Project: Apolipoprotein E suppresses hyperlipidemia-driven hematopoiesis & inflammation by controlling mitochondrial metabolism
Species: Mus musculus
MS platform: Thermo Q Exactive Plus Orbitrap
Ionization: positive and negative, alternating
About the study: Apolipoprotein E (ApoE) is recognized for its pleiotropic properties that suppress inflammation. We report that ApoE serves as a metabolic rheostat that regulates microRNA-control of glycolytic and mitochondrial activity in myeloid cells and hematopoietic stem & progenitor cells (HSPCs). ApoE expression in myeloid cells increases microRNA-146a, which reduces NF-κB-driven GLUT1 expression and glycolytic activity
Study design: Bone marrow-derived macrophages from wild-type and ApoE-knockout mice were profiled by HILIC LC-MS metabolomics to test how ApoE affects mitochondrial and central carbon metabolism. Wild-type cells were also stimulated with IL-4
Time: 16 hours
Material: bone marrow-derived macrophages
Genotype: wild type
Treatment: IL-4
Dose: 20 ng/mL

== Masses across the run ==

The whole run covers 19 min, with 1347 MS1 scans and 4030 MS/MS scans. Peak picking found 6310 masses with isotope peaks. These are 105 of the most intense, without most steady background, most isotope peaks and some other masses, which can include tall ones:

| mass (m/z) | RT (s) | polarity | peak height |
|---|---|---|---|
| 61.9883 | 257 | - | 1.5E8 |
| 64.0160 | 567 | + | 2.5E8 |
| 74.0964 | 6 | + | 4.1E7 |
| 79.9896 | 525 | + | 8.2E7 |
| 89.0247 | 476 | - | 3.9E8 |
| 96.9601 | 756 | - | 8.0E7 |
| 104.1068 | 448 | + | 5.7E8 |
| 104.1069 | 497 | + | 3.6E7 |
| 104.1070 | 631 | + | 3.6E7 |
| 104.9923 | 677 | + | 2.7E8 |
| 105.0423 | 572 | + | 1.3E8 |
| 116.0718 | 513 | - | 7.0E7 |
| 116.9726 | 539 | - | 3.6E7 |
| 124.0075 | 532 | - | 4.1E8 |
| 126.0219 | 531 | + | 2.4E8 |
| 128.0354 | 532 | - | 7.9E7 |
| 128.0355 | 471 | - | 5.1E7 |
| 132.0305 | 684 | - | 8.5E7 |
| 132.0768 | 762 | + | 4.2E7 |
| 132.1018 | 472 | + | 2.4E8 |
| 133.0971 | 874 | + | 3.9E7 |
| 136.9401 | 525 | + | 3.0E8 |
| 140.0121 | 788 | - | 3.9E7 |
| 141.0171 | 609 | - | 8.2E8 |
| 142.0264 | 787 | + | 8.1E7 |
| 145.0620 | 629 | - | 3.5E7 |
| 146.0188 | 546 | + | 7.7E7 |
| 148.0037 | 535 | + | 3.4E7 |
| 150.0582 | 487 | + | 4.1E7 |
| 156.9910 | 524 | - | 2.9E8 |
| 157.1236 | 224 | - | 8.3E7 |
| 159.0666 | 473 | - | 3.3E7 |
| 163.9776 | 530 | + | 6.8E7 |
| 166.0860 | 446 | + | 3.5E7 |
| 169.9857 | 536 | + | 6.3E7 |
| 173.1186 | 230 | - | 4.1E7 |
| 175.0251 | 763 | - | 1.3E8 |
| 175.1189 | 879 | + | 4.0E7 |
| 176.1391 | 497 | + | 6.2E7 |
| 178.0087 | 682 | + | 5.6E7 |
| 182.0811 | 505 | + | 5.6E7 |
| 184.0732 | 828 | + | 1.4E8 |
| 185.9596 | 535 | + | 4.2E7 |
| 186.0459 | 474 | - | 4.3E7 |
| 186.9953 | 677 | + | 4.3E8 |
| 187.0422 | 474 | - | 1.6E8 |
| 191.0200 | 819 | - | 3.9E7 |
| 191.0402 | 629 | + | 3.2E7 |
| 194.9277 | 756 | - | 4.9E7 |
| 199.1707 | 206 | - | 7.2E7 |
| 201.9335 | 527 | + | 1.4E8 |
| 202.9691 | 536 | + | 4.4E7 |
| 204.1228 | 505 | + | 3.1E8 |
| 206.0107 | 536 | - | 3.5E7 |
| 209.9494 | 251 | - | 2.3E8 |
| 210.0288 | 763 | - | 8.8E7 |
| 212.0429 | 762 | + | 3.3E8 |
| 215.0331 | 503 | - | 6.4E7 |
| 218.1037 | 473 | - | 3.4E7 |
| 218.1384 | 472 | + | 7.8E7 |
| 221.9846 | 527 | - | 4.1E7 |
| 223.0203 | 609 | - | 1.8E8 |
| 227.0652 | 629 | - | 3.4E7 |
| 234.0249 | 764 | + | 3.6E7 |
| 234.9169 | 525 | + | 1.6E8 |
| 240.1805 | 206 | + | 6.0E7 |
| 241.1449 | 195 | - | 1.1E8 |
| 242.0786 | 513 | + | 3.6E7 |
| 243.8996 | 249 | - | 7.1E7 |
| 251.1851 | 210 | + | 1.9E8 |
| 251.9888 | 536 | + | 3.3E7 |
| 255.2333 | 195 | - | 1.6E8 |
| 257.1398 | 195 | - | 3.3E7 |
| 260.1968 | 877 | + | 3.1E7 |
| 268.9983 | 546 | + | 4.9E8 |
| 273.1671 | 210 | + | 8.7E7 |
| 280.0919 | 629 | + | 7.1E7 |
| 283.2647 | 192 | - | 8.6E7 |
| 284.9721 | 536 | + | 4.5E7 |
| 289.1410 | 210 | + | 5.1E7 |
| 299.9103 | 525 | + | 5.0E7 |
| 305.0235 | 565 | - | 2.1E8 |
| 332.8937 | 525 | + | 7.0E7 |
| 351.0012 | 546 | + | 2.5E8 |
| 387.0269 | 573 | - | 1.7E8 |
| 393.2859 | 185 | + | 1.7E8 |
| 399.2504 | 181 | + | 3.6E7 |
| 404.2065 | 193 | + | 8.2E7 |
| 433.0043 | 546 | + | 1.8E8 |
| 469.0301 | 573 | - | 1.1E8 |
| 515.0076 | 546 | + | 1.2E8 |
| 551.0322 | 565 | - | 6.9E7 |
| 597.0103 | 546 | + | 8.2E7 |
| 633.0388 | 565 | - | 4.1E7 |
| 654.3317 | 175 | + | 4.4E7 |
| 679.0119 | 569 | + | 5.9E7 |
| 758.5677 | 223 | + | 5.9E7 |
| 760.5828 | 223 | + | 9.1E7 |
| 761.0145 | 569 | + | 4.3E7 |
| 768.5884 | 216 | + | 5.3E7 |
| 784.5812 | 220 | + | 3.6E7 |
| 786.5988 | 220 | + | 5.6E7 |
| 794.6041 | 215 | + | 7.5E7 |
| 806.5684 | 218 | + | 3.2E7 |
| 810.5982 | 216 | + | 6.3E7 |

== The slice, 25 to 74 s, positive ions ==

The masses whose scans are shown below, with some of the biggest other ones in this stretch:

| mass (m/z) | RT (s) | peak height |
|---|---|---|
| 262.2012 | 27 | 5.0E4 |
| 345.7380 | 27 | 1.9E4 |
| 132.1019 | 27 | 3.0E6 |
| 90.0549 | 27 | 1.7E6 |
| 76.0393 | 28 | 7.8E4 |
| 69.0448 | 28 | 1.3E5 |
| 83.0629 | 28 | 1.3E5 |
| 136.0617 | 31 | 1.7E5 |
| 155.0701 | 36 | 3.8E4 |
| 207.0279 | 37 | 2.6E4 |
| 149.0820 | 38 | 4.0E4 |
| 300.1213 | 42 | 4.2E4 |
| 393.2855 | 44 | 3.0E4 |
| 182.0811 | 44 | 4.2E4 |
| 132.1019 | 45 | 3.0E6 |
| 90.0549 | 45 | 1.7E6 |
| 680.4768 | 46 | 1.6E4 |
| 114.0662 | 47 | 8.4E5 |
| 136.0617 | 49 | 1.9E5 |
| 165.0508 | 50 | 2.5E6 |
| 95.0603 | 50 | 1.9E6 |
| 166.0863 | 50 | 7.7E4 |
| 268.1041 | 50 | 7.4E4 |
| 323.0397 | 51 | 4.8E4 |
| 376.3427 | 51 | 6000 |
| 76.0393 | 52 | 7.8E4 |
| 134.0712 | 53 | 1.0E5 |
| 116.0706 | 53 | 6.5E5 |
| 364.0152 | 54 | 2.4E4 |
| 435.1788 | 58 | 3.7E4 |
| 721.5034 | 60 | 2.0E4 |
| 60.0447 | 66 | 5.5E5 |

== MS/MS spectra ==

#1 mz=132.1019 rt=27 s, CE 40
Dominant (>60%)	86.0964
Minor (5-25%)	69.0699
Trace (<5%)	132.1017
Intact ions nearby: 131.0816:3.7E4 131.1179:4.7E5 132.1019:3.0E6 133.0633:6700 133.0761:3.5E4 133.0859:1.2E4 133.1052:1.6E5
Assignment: Likely formula C6H13NO2 ([M+H]+, ion C6H14NO2+). (p = 0.86). Likely class: Carboxylic acids and derivatives.
Fragment ions: m/z 132.1017 precursor; m/z 86.0964 C5H12N+ loss of CH2O2; m/z 69.0699 C5H9+ loss of CH5NO2

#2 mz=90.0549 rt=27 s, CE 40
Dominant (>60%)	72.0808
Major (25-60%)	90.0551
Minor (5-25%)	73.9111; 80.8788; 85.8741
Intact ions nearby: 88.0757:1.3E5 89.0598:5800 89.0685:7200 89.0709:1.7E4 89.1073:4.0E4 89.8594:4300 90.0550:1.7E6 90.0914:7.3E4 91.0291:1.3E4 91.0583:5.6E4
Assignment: The ion is C3H8NO2+. Much of the strong signal is not assigned to this ion.

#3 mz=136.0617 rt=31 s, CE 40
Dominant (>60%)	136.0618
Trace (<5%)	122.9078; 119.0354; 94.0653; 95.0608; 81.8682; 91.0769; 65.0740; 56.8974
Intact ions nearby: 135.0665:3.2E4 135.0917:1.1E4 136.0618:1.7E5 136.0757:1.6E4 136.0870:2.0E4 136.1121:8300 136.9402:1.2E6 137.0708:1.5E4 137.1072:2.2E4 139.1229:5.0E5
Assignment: Ion formula probably C5H6N5+.

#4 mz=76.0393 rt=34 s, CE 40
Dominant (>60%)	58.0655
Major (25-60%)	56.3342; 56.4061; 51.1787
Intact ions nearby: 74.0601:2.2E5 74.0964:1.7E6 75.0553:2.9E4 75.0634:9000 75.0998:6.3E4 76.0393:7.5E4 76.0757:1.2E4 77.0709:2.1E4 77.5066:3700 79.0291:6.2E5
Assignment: Ion formula probably C2H6NO2+. This scan alone may not settle the call. Much of the strong signal is not assigned to this ion.

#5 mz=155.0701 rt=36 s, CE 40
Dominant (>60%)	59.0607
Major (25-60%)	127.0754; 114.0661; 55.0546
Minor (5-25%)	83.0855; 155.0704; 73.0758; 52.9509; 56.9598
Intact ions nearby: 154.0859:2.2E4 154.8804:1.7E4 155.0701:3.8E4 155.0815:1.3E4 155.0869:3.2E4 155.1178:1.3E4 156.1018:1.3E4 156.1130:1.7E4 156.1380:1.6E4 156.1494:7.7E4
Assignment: Ion formula probably C8H11O3+. The spectrum may be mixed.

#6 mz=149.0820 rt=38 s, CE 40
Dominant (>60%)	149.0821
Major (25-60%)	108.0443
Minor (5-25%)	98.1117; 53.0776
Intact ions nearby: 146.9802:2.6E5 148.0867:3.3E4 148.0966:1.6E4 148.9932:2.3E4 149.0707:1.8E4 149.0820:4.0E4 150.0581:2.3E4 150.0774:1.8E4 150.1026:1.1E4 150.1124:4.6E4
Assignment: Ion formula probably C7H9N4+. This scan alone may not settle the call. The spectrum may be mixed.

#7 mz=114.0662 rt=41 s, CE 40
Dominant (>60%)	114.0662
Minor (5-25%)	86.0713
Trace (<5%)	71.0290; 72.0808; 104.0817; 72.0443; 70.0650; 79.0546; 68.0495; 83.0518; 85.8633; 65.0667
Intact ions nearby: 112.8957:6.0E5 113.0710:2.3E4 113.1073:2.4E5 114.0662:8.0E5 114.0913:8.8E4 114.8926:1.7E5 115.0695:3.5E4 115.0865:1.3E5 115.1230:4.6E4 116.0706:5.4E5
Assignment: Likely formula C4H7N3O ([M+H]+, ion C4H8N3O+). This scan alone may not settle the call. (p = 0.73).
Fragment ions: m/z 114.0662 precursor; m/z 86.0713 C3H8N3+ loss of CO; m/z 72.0443 C3H6NO+ loss of CH2N2
Structure candidates for C4H7N3O [M+H]+, most likely first: Creatinine, CN1CC(=O)NC1=N (0.10); other (0.90)

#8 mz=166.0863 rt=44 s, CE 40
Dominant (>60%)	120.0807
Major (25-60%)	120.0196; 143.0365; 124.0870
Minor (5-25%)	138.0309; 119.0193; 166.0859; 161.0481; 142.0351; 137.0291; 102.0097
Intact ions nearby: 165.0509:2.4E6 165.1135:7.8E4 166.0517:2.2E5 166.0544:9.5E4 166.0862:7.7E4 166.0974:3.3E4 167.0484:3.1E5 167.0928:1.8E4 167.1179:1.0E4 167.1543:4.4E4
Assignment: Tentatively Phenylalanine, NC(Cc1ccccc1)C(=O)O (C9H11NO2, [M+H]+). The spectrum may be mixed.

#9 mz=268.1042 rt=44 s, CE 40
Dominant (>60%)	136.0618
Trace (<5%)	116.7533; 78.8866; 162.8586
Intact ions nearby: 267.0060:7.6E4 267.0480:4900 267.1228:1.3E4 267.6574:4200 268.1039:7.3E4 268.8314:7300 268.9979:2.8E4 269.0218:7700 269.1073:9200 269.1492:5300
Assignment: The ion is C10H14N5O4+. (p = 1.00).
Fragment ions: m/z 136.0618 C5H6N5+
Structure candidates for C10H13N5O4 [M+H]+, most likely first: Adenosine, Nc1ncnc2c1ncn2C1OC(CO)C(O)C1O (0.27); 2-(hydroxymethyl)-5-(2-imino-1H-purin-9-yl)oxolane-3,4-diol, N=c1nc2c(c[nH]1)ncn2C1OC(CO)C(O)C1O (0.06); other (0.67)

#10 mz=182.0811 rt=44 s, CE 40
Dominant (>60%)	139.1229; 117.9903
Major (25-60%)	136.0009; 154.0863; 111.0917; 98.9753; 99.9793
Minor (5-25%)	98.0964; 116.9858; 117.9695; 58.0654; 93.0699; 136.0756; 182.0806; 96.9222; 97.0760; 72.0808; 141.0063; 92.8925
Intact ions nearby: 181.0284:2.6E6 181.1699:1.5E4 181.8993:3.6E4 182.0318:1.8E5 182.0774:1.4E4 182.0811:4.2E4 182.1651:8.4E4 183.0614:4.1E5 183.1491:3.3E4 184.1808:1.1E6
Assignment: Neutral losses: CO to 154.0863. Small ions: 154.0863 C8H12NO2+, 93.0699 C7H9+, 72.0808 C4H10N+, 58.0654 C3H8N+. Formula: undetermined. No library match. The spectrum may be mixed.

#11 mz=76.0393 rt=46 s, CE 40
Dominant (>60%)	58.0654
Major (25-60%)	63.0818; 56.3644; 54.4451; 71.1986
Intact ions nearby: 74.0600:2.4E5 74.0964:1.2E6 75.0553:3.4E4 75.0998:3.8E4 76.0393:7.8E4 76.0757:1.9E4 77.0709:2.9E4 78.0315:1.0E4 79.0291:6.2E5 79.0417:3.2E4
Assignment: Ion formula probably C2H6NO2+. This scan alone may not settle the call. Much of the strong signal is not assigned to this ion.

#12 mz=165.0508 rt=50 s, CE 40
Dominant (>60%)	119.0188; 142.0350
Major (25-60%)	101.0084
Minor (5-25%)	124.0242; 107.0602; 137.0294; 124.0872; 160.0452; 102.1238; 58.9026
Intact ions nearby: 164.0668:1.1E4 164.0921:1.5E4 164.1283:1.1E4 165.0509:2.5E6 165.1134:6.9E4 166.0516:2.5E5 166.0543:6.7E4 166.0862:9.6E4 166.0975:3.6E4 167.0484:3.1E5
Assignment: Probably not a sample metabolite as such: magnesium adduct ion, MgC6H9N2O2+. (p = 0.94)

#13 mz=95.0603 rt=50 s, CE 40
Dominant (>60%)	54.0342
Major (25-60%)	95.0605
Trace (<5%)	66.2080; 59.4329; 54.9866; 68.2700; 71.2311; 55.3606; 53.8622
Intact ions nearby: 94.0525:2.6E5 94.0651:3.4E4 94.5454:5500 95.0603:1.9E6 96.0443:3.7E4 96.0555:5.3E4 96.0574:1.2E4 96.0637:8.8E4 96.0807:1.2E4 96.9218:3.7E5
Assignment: The ion is C5H7N2+. This scan alone may not settle the call. (p = 0.98).
Fragment ions: m/z 95.0605 precursor; m/z 54.0342 C3H4N+ loss of C2H3N

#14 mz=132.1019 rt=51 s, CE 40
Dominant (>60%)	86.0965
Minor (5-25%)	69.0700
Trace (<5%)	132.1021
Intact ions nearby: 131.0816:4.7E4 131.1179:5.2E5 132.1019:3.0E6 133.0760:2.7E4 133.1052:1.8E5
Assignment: Likely formula C6H13NO2 ([M+H]+, ion C6H14NO2+). (p = 0.74). Likely class: Carboxylic acids and derivatives.
Fragment ions: m/z 132.1021 precursor; m/z 86.0965 C5H12N+ loss of CH2O2; m/z 69.0700 C5H9+ loss of CH5NO2
Structure candidates for C6H13NO2 [M+H]+, most likely first: Leucine, CC(C)CC(N)C(=O)O (0.34); Isoleucine, CCC(C)C(N)C(=O)O (0.08); Norleucine, CCCCC(N)C(=O)O (0.04); other (0.54)

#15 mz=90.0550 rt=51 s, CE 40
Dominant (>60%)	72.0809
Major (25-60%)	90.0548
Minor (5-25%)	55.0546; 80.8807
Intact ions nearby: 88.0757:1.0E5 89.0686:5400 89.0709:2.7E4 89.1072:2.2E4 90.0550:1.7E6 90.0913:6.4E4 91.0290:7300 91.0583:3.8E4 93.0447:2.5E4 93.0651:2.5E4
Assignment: The ion is C3H8NO2+. Much of the strong signal is not assigned to this ion.

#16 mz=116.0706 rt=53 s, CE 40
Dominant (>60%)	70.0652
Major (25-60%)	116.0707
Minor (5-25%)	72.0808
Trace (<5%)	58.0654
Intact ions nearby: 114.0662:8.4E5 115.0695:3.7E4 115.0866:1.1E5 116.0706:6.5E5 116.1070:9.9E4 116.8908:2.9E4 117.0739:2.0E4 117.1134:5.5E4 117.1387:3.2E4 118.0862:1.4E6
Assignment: Likely formula C5H9NO2 ([M+H]+, ion C5H10NO2+). (p = 0.73).
Fragment ions: m/z 116.0707 precursor; m/z 72.0808 C4H10N+ loss of CO2; m/z 70.0652 C4H8N+ loss of CH2O2
Structure candidates for C5H9NO2 [M+H]+, most likely first: Proline, O=C(O)C1CCCN1 (0.34); Allylglycine, C=CCC(N)C(=O)O (0.04); other (0.62)

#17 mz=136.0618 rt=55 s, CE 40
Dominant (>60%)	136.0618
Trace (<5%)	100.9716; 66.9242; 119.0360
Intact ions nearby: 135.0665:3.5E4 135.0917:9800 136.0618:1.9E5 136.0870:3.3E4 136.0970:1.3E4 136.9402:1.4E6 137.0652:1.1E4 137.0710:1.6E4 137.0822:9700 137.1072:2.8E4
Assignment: The ion is C5H6N5+.

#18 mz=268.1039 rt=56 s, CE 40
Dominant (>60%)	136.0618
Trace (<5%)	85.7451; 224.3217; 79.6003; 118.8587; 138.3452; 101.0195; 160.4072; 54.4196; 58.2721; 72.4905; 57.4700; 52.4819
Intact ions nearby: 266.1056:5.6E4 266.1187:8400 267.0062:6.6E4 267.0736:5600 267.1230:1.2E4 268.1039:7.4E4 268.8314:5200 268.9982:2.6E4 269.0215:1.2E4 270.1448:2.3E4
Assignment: The ion is C10H14N5O4+. (p = 0.99).
Fragment ions: m/z 136.0618 C5H6N5+
Structure candidates for C10H13N5O4 [M+H]+, most likely first: Adenosine, Nc1ncnc2c1ncn2C1OC(CO)C(O)C1O (0.27); 2-(hydroxymethyl)-5-(2-imino-1H-purin-9-yl)oxolane-3,4-diol, N=c1nc2c(c[nH]1)ncn2C1OC(CO)C(O)C1O (0.06); Nc1nncc2c1ncn2C1OC(CO)C(O)C1O (0.03); other (0.64)

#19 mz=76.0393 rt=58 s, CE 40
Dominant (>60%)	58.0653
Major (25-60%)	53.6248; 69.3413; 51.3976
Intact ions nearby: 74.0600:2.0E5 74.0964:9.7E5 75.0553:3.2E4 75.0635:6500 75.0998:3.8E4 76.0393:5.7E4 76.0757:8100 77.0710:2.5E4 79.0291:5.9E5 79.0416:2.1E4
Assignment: Ion formula probably C2H6NO2+. This scan alone may not settle the call. Much of the strong signal is not assigned to this ion.

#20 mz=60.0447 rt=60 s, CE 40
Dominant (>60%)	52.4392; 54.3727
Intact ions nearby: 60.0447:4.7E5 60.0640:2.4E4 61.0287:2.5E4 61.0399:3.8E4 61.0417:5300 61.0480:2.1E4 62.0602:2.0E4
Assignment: The ion is C2H6NO+. Possibly formed in the source. Much of the strong signal is not assigned to this ion.

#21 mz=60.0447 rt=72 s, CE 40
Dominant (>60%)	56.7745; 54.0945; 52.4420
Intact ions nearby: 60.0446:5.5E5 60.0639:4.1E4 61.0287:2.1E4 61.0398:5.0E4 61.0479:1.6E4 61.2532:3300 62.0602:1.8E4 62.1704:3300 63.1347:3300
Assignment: The ion is C2H6NO+. Possibly formed in the source. Much of the strong signal is not assigned to this ion.

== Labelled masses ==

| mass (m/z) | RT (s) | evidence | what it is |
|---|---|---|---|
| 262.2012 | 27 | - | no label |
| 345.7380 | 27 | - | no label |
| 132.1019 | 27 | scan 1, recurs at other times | probably C6H13NO2 [M+H]+ (perhaps background, or a peak's tail) |
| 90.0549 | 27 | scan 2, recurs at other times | probably C3H8NO2+ (the spectrum may be mixed) (perhaps background, or a peak's tail) |
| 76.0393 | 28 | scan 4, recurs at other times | tentatively C2H6NO2+ (the spectrum may be mixed) (perhaps background, or a peak's tail) |
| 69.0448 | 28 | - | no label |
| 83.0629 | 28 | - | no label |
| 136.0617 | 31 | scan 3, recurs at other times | tentatively C5H6N5+ (perhaps background, or a peak's tail) |
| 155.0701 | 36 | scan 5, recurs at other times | tentatively C8H11O3+ (the spectrum may be mixed) (perhaps background, or a peak's tail) |
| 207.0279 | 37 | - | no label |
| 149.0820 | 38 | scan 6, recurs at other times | tentatively C7H9N4+ (the spectrum may be mixed) (perhaps background, or a peak's tail) |
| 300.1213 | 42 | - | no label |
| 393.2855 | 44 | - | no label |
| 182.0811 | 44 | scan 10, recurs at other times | no label (perhaps background, or a peak's tail) |
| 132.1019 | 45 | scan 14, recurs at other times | probably C6H13NO2 [M+H]+ (perhaps background, or a peak's tail) |
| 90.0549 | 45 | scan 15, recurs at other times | probably C3H8NO2+ (the spectrum may be mixed) (perhaps background, or a peak's tail) |
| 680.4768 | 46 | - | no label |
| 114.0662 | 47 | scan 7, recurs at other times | probably C4H7N3O [M+H]+ (perhaps background, or a peak's tail) |
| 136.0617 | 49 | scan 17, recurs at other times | probably C5H6N5+ (perhaps background, or a peak's tail) |
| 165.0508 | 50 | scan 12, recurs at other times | probably a magnesium adduct ion (perhaps background, or a peak's tail) |
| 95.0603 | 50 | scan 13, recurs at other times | probably C5H7N2+ (perhaps background, or a peak's tail) |
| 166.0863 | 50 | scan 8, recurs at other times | tentatively Phenylalanine, C9H11NO2 [M+H]+ (the spectrum may be mixed) (perhaps background, or a peak's tail) |
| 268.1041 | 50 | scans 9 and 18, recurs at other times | C10H14N5O4+ (perhaps background, or a peak's tail) |
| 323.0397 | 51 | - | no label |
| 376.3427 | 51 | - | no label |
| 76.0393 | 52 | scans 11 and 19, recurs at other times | tentatively C2H6NO2+ (the spectrum may be mixed) (perhaps background, or a peak's tail) |
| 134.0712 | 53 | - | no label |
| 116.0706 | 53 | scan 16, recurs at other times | probably C5H9NO2 [M+H]+ (perhaps background, or a peak's tail) |
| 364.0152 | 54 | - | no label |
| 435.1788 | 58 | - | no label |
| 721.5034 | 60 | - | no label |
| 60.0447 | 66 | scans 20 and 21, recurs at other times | probably C2H6NO+ (the spectrum may be mixed) (perhaps background, or a peak's tail) |